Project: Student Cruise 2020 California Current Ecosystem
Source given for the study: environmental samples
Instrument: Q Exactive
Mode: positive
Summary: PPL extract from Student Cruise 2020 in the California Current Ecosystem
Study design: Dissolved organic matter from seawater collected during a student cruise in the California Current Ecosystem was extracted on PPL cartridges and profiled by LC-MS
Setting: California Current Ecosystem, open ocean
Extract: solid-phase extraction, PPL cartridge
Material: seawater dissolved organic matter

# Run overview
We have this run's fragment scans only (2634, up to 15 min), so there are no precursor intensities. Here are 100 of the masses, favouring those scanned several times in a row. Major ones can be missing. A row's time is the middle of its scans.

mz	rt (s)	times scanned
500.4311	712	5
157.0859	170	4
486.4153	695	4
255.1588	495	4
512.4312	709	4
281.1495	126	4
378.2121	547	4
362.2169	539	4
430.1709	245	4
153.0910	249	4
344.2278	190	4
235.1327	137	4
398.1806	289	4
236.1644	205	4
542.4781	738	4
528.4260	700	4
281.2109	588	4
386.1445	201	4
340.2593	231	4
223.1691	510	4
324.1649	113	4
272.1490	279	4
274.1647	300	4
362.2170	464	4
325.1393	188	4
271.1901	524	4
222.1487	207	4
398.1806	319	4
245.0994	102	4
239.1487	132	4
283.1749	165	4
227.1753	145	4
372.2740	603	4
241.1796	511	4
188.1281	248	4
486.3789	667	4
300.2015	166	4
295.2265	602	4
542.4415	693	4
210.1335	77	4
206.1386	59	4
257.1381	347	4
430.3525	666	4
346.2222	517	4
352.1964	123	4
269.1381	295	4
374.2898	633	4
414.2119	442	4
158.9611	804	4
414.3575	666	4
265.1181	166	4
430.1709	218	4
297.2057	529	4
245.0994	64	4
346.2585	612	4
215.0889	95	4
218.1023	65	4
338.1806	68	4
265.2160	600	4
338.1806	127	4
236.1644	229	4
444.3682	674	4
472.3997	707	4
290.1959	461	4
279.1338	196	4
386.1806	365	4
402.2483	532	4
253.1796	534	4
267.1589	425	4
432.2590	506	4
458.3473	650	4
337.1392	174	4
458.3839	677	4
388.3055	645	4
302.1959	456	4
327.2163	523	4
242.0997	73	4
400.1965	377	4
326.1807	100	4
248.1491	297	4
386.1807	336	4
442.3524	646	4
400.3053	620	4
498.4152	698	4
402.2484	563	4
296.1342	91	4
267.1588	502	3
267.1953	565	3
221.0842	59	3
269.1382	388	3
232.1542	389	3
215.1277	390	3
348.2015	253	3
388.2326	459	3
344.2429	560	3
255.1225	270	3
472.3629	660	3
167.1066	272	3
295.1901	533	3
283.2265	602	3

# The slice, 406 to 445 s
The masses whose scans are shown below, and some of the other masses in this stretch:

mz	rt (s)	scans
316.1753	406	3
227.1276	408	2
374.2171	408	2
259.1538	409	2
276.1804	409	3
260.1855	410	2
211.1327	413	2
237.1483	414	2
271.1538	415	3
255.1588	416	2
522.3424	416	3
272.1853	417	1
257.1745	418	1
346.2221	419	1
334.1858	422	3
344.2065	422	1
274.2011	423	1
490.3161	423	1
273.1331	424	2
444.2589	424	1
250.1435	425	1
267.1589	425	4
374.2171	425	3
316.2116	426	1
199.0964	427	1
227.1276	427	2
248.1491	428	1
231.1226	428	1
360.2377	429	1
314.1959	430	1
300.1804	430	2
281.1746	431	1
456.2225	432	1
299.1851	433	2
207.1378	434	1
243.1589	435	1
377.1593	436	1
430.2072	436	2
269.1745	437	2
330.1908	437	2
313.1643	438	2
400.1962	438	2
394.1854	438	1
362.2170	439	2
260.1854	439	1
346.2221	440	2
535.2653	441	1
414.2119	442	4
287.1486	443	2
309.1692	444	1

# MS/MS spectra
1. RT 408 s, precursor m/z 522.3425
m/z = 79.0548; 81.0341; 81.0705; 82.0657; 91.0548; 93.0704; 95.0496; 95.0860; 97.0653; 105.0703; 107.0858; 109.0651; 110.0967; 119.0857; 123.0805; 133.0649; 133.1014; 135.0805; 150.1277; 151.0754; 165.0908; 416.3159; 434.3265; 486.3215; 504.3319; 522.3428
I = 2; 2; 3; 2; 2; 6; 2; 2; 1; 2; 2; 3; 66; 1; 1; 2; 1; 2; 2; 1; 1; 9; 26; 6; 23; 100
Composition C29H48NO7+; not identified further.
Peak formulas, by exact mass: 522.3428 C29H48NO7+ precursor; 504.3319 C29H46NO6+ loss of H2O; 486.3215 C29H44NO5+ loss of 2 H2O; 434.3265 C26H44NO4+ loss of C3H4O3; 416.3159 C26H42NO3+; 110.0967 C7H12N+; 109.0651 C7H9O+; 93.0704 C7H9+; 81.0705 C6H9+

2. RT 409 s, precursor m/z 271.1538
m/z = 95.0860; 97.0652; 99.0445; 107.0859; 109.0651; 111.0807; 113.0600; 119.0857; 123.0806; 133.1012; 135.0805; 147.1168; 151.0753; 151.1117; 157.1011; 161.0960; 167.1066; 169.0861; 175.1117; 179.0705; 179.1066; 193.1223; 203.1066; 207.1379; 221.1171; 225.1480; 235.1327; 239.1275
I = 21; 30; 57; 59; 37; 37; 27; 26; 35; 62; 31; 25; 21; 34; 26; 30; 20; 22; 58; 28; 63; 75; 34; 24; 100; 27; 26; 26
Likely formula C14H22O5 ([M+H]+, ion C14H23O5+).
Peak formulas, by exact mass: 239.1275 C13H19O4+ loss of CH4O; 235.1327 C14H19O3+ loss of 2 H2O; 225.1480 C13H21O3+ loss of CH2O2; 221.1171 C13H17O3+; 207.1379 C13H19O2+ loss of CH2O2 + H2O; 203.1066 C13H15O2+; 193.1223 C12H17O2+ loss of C2H6O3; 179.1066 C11H15O2+ loss of C3H8O3; 175.1117 C12H15O+; 169.0861 C9H13O3+; 167.1066 C10H15O2+; 161.0960 C11H13O+; 157.1011 C12H13+; 151.1117 C10H15O+; 151.0753 C9H11O2+; 147.1168 C11H15+; 135.0805 C9H11O+; 119.0857 C9H11+; 113.0600 C6H9O2+; 111.0807 C7H11O+; 109.0651 C7H9O+; 107.0859 C8H11+; 99.0445 C5H7O2+; 97.0652 C6H9O+; 95.0860 C7H11+

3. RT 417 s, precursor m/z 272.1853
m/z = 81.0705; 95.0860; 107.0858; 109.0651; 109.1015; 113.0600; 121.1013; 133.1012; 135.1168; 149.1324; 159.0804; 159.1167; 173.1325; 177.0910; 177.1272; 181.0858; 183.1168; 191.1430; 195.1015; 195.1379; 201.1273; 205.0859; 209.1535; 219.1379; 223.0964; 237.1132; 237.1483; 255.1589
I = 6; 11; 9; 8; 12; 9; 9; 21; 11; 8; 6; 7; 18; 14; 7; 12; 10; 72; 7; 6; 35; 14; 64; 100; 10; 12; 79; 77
Level 3: related to the [M+NH4]+ ion of Isolactarorufin, CC1(C)CC2C(C1)C(C)(O)C13CC1(COC3=O)C2O, with -C (-12.0000 Da). Ion C14H26NO4+, neutral C14H22O4. The link is tentative.
Peak formulas, by exact mass: 255.1589 C14H23O4+ loss of NH3; 237.1483 C14H21O3+ loss of H2O + NH3; 219.1379 C14H19O2+ loss of 2 H2O + NH3; 209.1535 C13H21O2+ loss of CH5NO2; 201.1273 C14H17O+; 191.1430 C13H19O+; 177.1272 C12H17O+; 173.1325 C13H17+; 159.1167 C12H15+; 149.1324 C11H17+; 135.1168 C10H15+; 109.1015 C8H13+; 109.0651 C7H9O+; 107.0858 C8H11+; 95.0860 C7H11+; 81.0705 C6H9+

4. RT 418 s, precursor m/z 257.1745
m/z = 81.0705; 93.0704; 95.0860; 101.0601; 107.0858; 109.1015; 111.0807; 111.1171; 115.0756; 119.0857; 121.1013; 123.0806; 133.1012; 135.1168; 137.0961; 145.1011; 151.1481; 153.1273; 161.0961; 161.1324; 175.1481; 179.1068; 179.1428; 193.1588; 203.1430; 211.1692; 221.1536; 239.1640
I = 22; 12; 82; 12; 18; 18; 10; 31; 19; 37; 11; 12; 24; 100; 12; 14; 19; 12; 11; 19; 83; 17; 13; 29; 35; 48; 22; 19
Likely formula C14H24O4 ([M+H]+, ion C14H25O4+).
Peak formulas, by exact mass: 239.1640 C14H23O3+ loss of H2O; 221.1536 C14H21O2+ loss of 2 H2O; 211.1692 C13H23O2+ loss of CH2O2; 203.1430 C14H19O+ loss of 3 H2O; 193.1588 C13H21O+ loss of CH2O2 + H2O; 179.1428 C12H19O+ loss of C2H6O3; 179.1068 C11H15O2+; 175.1481 C13H19+; 161.1324 C12H17+; 161.0961 C11H13O+; 153.1273 C10H17O+; 151.1481 C11H19+; 145.1011 C11H13+; 135.1168 C10H15+; 119.0857 C9H11+; 115.0756 C6H11O2+; 111.1171 C8H15+; 111.0807 C7H11O+; 109.1015 C8H13+; 107.0858 C8H11+; 101.0601 C5H9O2+; 95.0860 C7H11+; 93.0704 C7H9+; 81.0705 C6H9+

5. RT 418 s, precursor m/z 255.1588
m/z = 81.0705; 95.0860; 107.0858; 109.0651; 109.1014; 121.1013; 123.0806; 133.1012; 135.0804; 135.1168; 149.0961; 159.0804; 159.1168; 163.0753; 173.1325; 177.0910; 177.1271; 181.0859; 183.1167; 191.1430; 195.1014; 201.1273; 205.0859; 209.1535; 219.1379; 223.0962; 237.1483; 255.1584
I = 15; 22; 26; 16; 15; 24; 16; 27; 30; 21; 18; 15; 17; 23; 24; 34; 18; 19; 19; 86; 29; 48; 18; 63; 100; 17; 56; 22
Appears at about the same time as scan 3, and together they fit one molecule, C14H22O4, as [M+NH4]+ there and [M+H]+ here. That would make the ion C14H23O4+.
Peak formulas, by exact mass: 255.1584 C14H23O4+ precursor; 237.1483 C14H21O3+ loss of H2O; 219.1379 C14H19O2+ loss of 2 H2O; 209.1535 C13H21O2+ loss of CH2O2; 201.1273 C14H17O+ loss of 3 H2O; 195.1014 C11H15O3+ loss of C3H8O; 191.1430 C13H19O+ loss of CH2O2 + H2O; 183.1167 C14H15+; 181.0859 C10H13O3+ loss of C4H10O; 177.1271 C12H17O+ loss of C2H6O3; 177.0910 C11H13O2+; 173.1325 C13H17+; 159.1168 C12H15+; 159.0804 C11H11O+; 149.0961 C10H13O+; 135.1168 C10H15+; 135.0804 C9H11O+; 109.1014 C8H13+; 109.0651 C7H9O+; 107.0858 C8H11+; 95.0860 C7H11+; 81.0705 C6H9+

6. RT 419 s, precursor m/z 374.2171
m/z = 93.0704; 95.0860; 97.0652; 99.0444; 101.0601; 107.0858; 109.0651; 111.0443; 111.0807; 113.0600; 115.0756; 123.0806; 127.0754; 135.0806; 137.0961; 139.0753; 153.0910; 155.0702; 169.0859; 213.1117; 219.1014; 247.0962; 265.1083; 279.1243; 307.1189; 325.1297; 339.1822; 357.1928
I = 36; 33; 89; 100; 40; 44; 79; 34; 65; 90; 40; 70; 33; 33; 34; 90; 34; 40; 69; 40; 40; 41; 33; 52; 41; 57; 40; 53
Likely formula C18H28O7 ([M+NH4]+, ion C18H32NO7+).
Peak formulas, by exact mass: 213.1117 C11H17O4+; 169.0859 C9H13O3+; 155.0702 C8H11O3+; 153.0910 C9H13O2+; 139.0753 C8H11O2+; 135.0806 C9H11O+; 127.0754 C7H11O2+; 115.0756 C6H11O2+; 113.0600 C6H9O2+; 111.0807 C7H11O+; 111.0443 C6H7O2+; 109.0651 C7H9O+; 107.0858 C8H11+; 101.0601 C5H9O2+; 99.0444 C5H7O2+; 97.0652 C6H9O+; 95.0860 C7H11+; 93.0704 C7H9+

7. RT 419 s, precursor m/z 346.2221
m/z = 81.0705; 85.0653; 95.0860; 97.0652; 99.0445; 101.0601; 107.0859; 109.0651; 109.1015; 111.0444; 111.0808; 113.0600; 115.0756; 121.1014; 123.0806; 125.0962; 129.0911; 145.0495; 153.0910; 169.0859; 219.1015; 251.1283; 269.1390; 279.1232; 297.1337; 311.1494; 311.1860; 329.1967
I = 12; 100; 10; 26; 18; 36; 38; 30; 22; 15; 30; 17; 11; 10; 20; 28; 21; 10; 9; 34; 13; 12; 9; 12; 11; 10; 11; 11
Composition C17H32NO6+; not identified further.
Peak formulas, by exact mass: 329.1967 C17H29O6+ loss of NH3; 311.1860 C17H27O5+ loss of H2O + NH3; 269.1390 C14H21O5+; 251.1283 C14H19O4+; 169.0859 C9H13O3+; 153.0910 C9H13O2+; 145.0495 C6H9O4+; 129.0911 C7H13O2+; 125.0962 C8H13O+; 115.0756 C6H11O2+; 113.0600 C6H9O2+; 111.0808 C7H11O+; 111.0444 C6H7O2+; 109.1015 C8H13+; 109.0651 C7H9O+; 107.0859 C8H11+; 101.0601 C5H9O2+; 99.0445 C5H7O2+; 97.0652 C6H9O+; 95.0860 C7H11+; 85.0653 C5H9O+; 81.0705 C6H9+

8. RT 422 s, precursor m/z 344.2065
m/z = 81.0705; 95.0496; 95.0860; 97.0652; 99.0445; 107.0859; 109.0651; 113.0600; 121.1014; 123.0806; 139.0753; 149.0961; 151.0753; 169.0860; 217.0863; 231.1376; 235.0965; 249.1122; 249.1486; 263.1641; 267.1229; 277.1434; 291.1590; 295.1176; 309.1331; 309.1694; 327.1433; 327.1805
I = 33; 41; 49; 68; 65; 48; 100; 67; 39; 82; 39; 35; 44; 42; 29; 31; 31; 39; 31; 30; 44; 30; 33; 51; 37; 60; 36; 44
Likely formula C17H26O6 ([M+NH4]+, ion C17H30NO6+).
Peak formulas, by exact mass: 327.1805 C17H27O6+ loss of NH3; 309.1694 C17H25O5+ loss of H2O + NH3; 291.1590 C17H23O4+ loss of 2 H2O + NH3; 277.1434 C16H21O4+; 267.1229 C14H19O5+; 263.1641 C16H23O3+; 249.1486 C15H21O3+; 249.1122 C14H17O4+; 231.1376 C15H19O2+; 169.0860 C9H13O3+; 151.0753 C9H11O2+; 149.0961 C10H13O+; 139.0753 C8H11O2+; 113.0600 C6H9O2+; 109.0651 C7H9O+; 107.0859 C8H11+; 99.0445 C5H7O2+; 97.0652 C6H9O+; 95.0860 C7H11+; 95.0496 C6H7O+; 81.0705 C6H9+

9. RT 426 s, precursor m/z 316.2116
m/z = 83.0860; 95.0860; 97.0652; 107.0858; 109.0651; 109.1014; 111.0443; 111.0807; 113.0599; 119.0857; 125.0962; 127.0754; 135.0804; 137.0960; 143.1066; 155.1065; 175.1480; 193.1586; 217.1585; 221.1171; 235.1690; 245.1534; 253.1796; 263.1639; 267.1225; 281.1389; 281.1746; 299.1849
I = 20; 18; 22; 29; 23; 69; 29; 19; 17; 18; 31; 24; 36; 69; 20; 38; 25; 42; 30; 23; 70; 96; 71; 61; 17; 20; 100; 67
Composition C16H30NO5+; not identified further.
Peak formulas, by exact mass: 299.1849 C16H27O5+ loss of NH3; 281.1746 C16H25O4+ loss of H2O + NH3; 263.1639 C16H23O3+ loss of 2 H2O + NH3; 253.1796 C15H25O3+ loss of CH5NO2; 245.1534 C16H21O2+; 235.1690 C15H23O2+; 221.1171 C13H17O3+; 217.1585 C15H21O+; 193.1586 C13H21O+; 175.1480 C13H19+; 155.1065 C9H15O2+; 143.1066 C8H15O2+; 135.0804 C9H11O+; 127.0754 C7H11O2+; 125.0962 C8H13O+; 119.0857 C9H11+; 113.0599 C6H9O2+; 111.0807 C7H11O+; 111.0443 C6H7O2+; 109.1014 C8H13+; 109.0651 C7H9O+; 107.0858 C8H11+; 97.0652 C6H9O+; 95.0860 C7H11+; 83.0860 C6H11+

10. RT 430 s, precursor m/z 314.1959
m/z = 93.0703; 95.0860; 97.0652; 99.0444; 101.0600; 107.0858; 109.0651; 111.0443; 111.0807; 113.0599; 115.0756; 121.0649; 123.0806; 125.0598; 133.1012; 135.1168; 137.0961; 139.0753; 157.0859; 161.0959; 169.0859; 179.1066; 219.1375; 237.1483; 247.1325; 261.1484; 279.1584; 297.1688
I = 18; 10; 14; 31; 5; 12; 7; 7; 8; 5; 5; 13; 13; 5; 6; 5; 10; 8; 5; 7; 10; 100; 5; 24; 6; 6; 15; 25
Composition C16H28NO5+; not identified further.
Peak formulas, by exact mass: 279.1584 C16H23O4+ loss of H2O + NH3; 261.1484 C16H21O3+ loss of 2 H2O + NH3; 247.1325 C15H19O3+; 237.1483 C14H21O3+ loss of C2H7NO2; 219.1375 C14H19O2+; 179.1066 C11H15O2+; 169.0859 C9H13O3+; 161.0959 C11H13O+; 157.0859 C8H13O3+; 139.0753 C8H11O2+; 135.1168 C10H15+; 125.0598 C7H9O2+; 121.0649 C8H9O+; 115.0756 C6H11O2+; 113.0599 C6H9O2+; 111.0807 C7H11O+; 111.0443 C6H7O2+; 109.0651 C7H9O+; 107.0858 C8H11+; 101.0600 C5H9O2+; 99.0444 C5H7O2+; 97.0652 C6H9O+; 95.0860 C7H11+; 93.0703 C7H9+

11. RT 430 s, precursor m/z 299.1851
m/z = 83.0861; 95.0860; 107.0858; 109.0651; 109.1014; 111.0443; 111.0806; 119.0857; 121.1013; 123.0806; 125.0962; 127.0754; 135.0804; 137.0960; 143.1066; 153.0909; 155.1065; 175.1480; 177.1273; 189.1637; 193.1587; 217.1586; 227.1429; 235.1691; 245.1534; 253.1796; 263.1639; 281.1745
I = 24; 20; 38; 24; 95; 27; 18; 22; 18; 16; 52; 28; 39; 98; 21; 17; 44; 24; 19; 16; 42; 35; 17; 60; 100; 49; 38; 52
Composition C16H27O5+; not identified further.
Peak formulas, by exact mass: 281.1745 C16H25O4+ loss of H2O; 263.1639 C16H23O3+ loss of 2 H2O; 253.1796 C15H25O3+ loss of CH2O2; 245.1534 C16H21O2+ loss of 3 H2O; 235.1691 C15H23O2+ loss of CH2O2 + H2O; 227.1429 C16H19O+; 217.1586 C15H21O+; 193.1587 C13H21O+; 189.1637 C14H21+; 177.1273 C12H17O+; 175.1480 C13H19+; 155.1065 C9H15O2+; 153.0909 C9H13O2+; 143.1066 C8H15O2+; 135.0804 C9H11O+; 127.0754 C7H11O2+; 125.0962 C8H13O+; 119.0857 C9H11+; 111.0806 C7H11O+; 111.0443 C6H7O2+; 109.1014 C8H13+; 109.0651 C7H9O+; 107.0858 C8H11+; 95.0860 C7H11+; 83.0861 C6H11+

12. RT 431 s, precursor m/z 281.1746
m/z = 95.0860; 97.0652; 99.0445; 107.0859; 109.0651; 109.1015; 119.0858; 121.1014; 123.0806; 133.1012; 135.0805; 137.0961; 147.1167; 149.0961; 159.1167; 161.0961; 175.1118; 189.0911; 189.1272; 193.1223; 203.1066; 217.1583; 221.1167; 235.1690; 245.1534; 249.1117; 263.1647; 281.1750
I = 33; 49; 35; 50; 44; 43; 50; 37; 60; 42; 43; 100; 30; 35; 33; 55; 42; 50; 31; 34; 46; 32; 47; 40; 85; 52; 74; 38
Composition C16H25O4+; not identified further.
Peak formulas, by exact mass: 281.1750 C16H25O4+ precursor; 263.1647 C16H23O3+ loss of H2O; 245.1534 C16H21O2+ loss of 2 H2O; 235.1690 C15H23O2+ loss of CH2O2; 221.1167 C13H17O3+ loss of C3H8O; 217.1583 C15H21O+ loss of CH2O2 + H2O; 203.1066 C13H15O2+; 193.1223 C12H17O2+ loss of C4H8O2; 189.1272 C13H17O+ loss of C3H8O3; 175.1118 C12H15O+; 161.0961 C11H13O+; 159.1167 C12H15+; 149.0961 C10H13O+; 147.1167 C11H15+; 135.0805 C9H11O+; 119.0858 C9H11+; 109.1015 C8H13+; 109.0651 C7H9O+; 107.0859 C8H11+; 99.0445 C5H7O2+; 97.0652 C6H9O+; 95.0860 C7H11+

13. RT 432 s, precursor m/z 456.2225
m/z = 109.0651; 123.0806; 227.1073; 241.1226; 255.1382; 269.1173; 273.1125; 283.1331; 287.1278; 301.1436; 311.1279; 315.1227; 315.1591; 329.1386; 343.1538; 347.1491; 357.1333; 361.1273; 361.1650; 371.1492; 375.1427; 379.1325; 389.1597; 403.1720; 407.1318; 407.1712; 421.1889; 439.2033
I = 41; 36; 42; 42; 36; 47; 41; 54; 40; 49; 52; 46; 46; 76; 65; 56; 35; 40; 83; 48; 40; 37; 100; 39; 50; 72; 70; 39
Likely formula C22H30O9 ([M+NH4]+, ion C22H34NO9+).
Peak formulas, by exact mass: 407.1712 C21H27O8+; 389.1597 C21H25O7+; 371.1492 C21H23O6+; 361.1650 C20H25O6+; 357.1333 C20H21O6+; 347.1491 C19H23O6+; 343.1538 C20H23O5+; 329.1386 C19H21O5+; 315.1591 C19H23O4+; 311.1279 C19H19O4+; 241.1226 C16H17O2+; 227.1073 C15H15O2+; 109.0651 C7H9O+

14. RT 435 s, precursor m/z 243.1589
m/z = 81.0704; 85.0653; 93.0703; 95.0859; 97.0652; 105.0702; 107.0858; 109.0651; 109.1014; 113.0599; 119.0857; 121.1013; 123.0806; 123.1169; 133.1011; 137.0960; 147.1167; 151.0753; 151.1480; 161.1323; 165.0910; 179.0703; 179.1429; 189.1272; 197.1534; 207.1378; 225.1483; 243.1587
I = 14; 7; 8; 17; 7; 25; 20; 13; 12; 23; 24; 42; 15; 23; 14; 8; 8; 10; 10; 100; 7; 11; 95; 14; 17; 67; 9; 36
Level 3: related to the [M+H]+ ion of Dodecanedioic acid, O=C(O)CCCCCCCCCCC(=O)O, with +C (+12.0000 Da). Likely C13H22O4, observed as [M+H]+. The scaffold is a hypothesis.
Peak formulas, by exact mass: 243.1587 C13H23O4+ precursor; 225.1483 C13H21O3+ loss of H2O; 207.1378 C13H19O2+ loss of 2 H2O; 197.1534 C12H21O2+ loss of CH2O2; 189.1272 C13H17O+ loss of 3 H2O; 179.1429 C12H19O+ loss of CH2O2 + H2O; 161.1323 C12H17+; 147.1167 C11H15+; 123.1169 C9H15+; 119.0857 C9H11+; 113.0599 C6H9O2+; 109.1014 C8H13+; 109.0651 C7H9O+; 107.0858 C8H11+; 105.0702 C8H9+; 97.0652 C6H9O+; 95.0859 C7H11+; 93.0703 C7H9+; 85.0653 C5H9O+; 81.0704 C6H9+

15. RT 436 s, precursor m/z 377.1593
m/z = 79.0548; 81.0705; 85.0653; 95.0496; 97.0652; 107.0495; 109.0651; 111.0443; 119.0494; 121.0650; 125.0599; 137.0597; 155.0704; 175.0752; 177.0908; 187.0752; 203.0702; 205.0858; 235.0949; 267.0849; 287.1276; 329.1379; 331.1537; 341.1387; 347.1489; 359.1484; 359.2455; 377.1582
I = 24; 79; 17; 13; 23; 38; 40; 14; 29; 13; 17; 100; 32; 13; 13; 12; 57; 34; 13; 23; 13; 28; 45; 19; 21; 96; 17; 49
Composition C20H25O7+; not identified further.
Peak formulas, by exact mass: 377.1582 C20H25O7+ precursor; 359.1484 C20H23O6+ loss of H2O; 347.1489 C19H23O6+ loss of CH2O; 341.1387 C20H21O5+ loss of 2 H2O; 331.1537 C19H23O5+ loss of CH2O2; 329.1379 C19H21O5+ loss of CH4O2; 287.1276 C17H19O4+ loss of C3H6O3; 205.0858 C12H13O3+; 203.0702 C12H11O3+; 187.0752 C12H11O2+; 177.0908 C11H13O2+; 175.0752 C11H11O2+; 155.0704 C8H11O3+; 137.0597 C8H9O2+; 125.0599 C7H9O2+; 121.0650 C8H9O+; 119.0494 C8H7O+; 111.0443 C6H7O2+; 109.0651 C7H9O+; 107.0495 C7H7O+; 97.0652 C6H9O+; 95.0496 C6H7O+; 85.0653 C5H9O+; 81.0705 C6H9+; 79.0548 C6H7+

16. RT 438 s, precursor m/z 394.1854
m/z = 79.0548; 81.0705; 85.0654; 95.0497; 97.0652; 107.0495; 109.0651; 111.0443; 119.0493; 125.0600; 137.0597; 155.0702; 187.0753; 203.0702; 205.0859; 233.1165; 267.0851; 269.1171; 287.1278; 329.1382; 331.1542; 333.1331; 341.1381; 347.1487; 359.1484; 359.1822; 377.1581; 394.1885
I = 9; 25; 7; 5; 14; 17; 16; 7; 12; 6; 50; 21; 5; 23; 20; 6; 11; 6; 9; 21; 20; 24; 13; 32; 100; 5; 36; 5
Likely formula C20H24O7 ([M+NH4]+, ion C20H28NO7+).
Peak formulas, by exact mass: 394.1885 C20H28NO7+ precursor; 359.1484 C20H23O6+ loss of H2O + NH3; 347.1487 C19H23O6+ loss of CH5NO; 341.1381 C20H21O5+ loss of 2 H2O + NH3; 333.1331 C18H21O6+ loss of C2H7NO; 331.1542 C19H23O5+ loss of CH5NO2; 329.1382 C19H21O5+; 287.1278 C17H19O4+; 269.1171 C17H17O3+; 233.1165 C14H17O3+; 205.0859 C12H13O3+; 203.0702 C12H11O3+; 187.0753 C12H11O2+; 155.0702 C8H11O3+; 137.0597 C8H9O2+; 125.0600 C7H9O2+; 119.0493 C8H7O+; 111.0443 C6H7O2+; 109.0651 C7H9O+; 107.0495 C7H7O+; 97.0652 C6H9O+; 95.0497 C6H7O+; 85.0654 C5H9O+; 81.0705 C6H9+; 79.0548 C6H7+

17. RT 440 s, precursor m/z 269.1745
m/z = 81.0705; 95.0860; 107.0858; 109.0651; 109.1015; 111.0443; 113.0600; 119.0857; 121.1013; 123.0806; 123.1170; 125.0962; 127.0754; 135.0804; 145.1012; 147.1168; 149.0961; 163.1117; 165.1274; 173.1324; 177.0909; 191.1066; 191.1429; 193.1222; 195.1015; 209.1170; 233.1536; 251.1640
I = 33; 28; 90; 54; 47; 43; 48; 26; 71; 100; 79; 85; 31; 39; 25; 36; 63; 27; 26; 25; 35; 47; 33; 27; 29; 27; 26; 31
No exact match. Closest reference: artemisinin, CC1CCC2C(C)C(=O)OC3OC4(C)CCC1C32OO4 ([M+H-H2O]+ 265.1434), shifted by +4.0313 (+H4). Ion formula C15H25O4+. The formula is firmer than the structure.
Peak formulas, by exact mass: 251.1640 C15H23O3+ loss of H2O; 233.1536 C15H21O2+ loss of 2 H2O; 193.1222 C12H17O2+ loss of C3H8O2; 191.1429 C13H19O+ loss of C2H6O3; 191.1066 C12H15O2+; 173.1324 C13H17+; 165.1274 C11H17O+; 163.1117 C11H15O+; 149.0961 C10H13O+; 147.1168 C11H15+; 145.1012 C11H13+; 135.0804 C9H11O+; 125.0962 C8H13O+; 123.1170 C9H15+; 119.0857 C9H11+; 109.1015 C8H13+; 109.0651 C7H9O+; 107.0858 C8H11+; 95.0860 C7H11+; 81.0705 C6H9+

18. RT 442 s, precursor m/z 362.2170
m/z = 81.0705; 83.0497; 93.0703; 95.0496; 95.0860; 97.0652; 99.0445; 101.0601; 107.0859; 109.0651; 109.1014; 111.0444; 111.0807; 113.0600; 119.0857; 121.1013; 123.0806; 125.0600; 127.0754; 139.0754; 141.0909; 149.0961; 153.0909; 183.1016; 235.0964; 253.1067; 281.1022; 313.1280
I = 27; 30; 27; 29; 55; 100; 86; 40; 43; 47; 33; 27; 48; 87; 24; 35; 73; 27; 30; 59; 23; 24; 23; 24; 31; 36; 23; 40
Best ion formula, uncertain: C17H32NO7+.
Peak formulas, by exact mass: 183.1016 C10H15O3+; 153.0909 C9H13O2+; 149.0961 C10H13O+; 141.0909 C8H13O2+; 139.0754 C8H11O2+; 127.0754 C7H11O2+; 125.0600 C7H9O2+; 119.0857 C9H11+; 113.0600 C6H9O2+; 111.0807 C7H11O+; 111.0444 C6H7O2+; 109.1014 C8H13+; 109.0651 C7H9O+; 107.0859 C8H11+; 101.0601 C5H9O2+; 99.0445 C5H7O2+; 97.0652 C6H9O+; 95.0860 C7H11+; 95.0496 C6H7O+; 93.0703 C7H9+; 83.0497 C5H7O+; 81.0705 C6H9+
Structure candidates for C17H28O7 [M+NH4]+, most likely first: Monic acid A, CC(=CC(=O)O)CC1OCC(CC2OC2C(C)C(C)O)C(O)C1O, p=38%; CC(=CC(=O)O)C(O)C1OCC(CC=CC(C)C(C)O)C(O)C1O, p=10%; none of these, p=52%

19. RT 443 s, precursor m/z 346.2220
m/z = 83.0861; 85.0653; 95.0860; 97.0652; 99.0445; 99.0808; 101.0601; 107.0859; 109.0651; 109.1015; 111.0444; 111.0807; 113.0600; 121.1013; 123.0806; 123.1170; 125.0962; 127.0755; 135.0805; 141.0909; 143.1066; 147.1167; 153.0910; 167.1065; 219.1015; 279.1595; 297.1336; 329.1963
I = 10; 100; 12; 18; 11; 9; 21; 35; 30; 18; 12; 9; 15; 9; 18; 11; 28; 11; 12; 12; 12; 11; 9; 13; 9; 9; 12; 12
Composition C17H32NO6+; not identified further.
Peak formulas, by exact mass: 329.1963 C17H29O6+ loss of NH3; 279.1595 C16H23O4+; 167.1065 C10H15O2+; 153.0910 C9H13O2+; 147.1167 C11H15+; 143.1066 C8H15O2+; 141.0909 C8H13O2+; 135.0805 C9H11O+; 127.0755 C7H11O2+; 125.0962 C8H13O+; 123.1170 C9H15+; 113.0600 C6H9O2+; 111.0807 C7H11O+; 111.0444 C6H7O2+; 109.1015 C8H13+; 109.0651 C7H9O+; 107.0859 C8H11+; 101.0601 C5H9O2+; 99.0808 C6H11O+; 99.0445 C5H7O2+; 97.0652 C6H9O+; 95.0860 C7H11+; 85.0653 C5H9O+; 83.0861 C6H11+

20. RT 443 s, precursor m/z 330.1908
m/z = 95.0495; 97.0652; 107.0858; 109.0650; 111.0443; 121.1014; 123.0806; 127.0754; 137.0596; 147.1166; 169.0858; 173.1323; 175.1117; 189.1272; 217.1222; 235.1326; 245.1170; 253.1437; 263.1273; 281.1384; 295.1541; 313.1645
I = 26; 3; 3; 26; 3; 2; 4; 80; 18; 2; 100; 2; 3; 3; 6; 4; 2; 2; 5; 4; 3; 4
Likely formula C16H24O6 ([M+NH4]+, ion C16H28NO6+).
Peak formulas, by exact mass: 281.1384 C15H21O5+; 263.1273 C15H19O4+; 235.1326 C14H19O3+; 217.1222 C14H17O2+; 169.0858 C9H13O3+; 137.0596 C8H9O2+; 127.0754 C7H11O2+; 109.0650 C7H9O+; 95.0495 C6H7O+

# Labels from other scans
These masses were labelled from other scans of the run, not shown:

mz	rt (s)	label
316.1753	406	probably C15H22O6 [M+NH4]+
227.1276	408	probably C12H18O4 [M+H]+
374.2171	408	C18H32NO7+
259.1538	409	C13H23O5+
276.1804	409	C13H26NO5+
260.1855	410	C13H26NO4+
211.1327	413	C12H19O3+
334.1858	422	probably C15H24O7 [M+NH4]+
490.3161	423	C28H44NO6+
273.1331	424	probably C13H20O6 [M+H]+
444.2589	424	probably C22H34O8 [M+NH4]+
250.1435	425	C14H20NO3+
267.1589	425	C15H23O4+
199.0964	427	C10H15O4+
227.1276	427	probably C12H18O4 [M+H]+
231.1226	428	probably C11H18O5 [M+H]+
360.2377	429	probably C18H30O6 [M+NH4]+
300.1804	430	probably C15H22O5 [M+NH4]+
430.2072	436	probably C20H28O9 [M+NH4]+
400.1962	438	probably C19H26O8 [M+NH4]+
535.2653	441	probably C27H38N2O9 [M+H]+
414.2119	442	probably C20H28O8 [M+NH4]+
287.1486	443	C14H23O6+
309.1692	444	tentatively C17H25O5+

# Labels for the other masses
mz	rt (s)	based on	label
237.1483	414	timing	probably [M+H-H2O]+ of the molecule that gives 272.1853 (C14H22O4)
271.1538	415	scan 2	probably C14H22O5 [M+H]+
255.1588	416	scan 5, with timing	probably [M+H]+ of the molecule that gives 272.1853 (C14H22O4)
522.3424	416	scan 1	C29H48NO7+
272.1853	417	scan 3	probably C14H22O4 [M+NH4]+
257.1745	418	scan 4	probably C14H24O4 [M+H]+
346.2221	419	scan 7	C17H32NO6+
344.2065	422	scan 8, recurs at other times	probably C17H26O6 [M+NH4]+ (perhaps background, or a peak's tail)
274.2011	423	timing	probably [M+NH4]+ of the molecule that gives 257.1745 (C14H24O4)
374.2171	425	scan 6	probably C18H28O7 [M+NH4]+
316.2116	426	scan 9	C16H30NO5+
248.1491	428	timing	probably [M+NH4]+ of the molecule that gives 231.1226 (C11H18O5)
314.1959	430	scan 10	C16H28NO5+
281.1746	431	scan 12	C16H25O4+
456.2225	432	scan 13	probably C22H30O9 [M+NH4]+
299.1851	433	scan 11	C16H27O5+
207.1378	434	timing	probably [M+H-2H2O]+ of the molecule that gives 243.1589 (C13H22O4)
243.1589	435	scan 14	probably C13H22O4 [M+H]+
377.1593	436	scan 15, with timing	probably [M+H]+ of the molecule that gives 394.1854 (C20H24O7)
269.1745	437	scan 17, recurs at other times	C15H25O4+ (perhaps background, or a peak's tail)
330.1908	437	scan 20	probably C16H24O6 [M+NH4]+
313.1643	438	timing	probably [M+H]+ of the molecule that gives 330.1908 (C16H24O6)
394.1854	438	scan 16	probably C20H24O7 [M+NH4]+
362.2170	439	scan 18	tentatively C17H32NO7+
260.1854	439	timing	probably [M+NH4]+ of the molecule that gives 243.1589 (C13H22O4)
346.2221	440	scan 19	C17H32NO6+

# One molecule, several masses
- At 417 s, 3 masses probably come from one molecule, C14H22O4: 272.1853 [M+NH4]+, 255.1588 [M+H]+ and 237.1483 [M+H-H2O]+.
- At 418 s, 2 masses probably come from one molecule, C14H24O4: 257.1745 [M+H]+ and 274.2011 [M+NH4]+.
- At 428 s, 2 masses probably come from one molecule, C11H18O5: 231.1226 [M+H]+ and 248.1491 [M+NH4]+.
- At 435 s, 3 masses probably come from one molecule, C13H22O4: 243.1589 [M+H]+, 260.1854 [M+NH4]+ and 207.1378 [M+H-2H2O]+.
- At 437 s, 2 masses probably come from one molecule, C16H24O6: 330.1908 [M+NH4]+ and 313.1643 [M+H]+.
- At 438 s, 2 masses probably come from one molecule, C20H24O7: 394.1854 [M+NH4]+ and 377.1593 [M+H]+.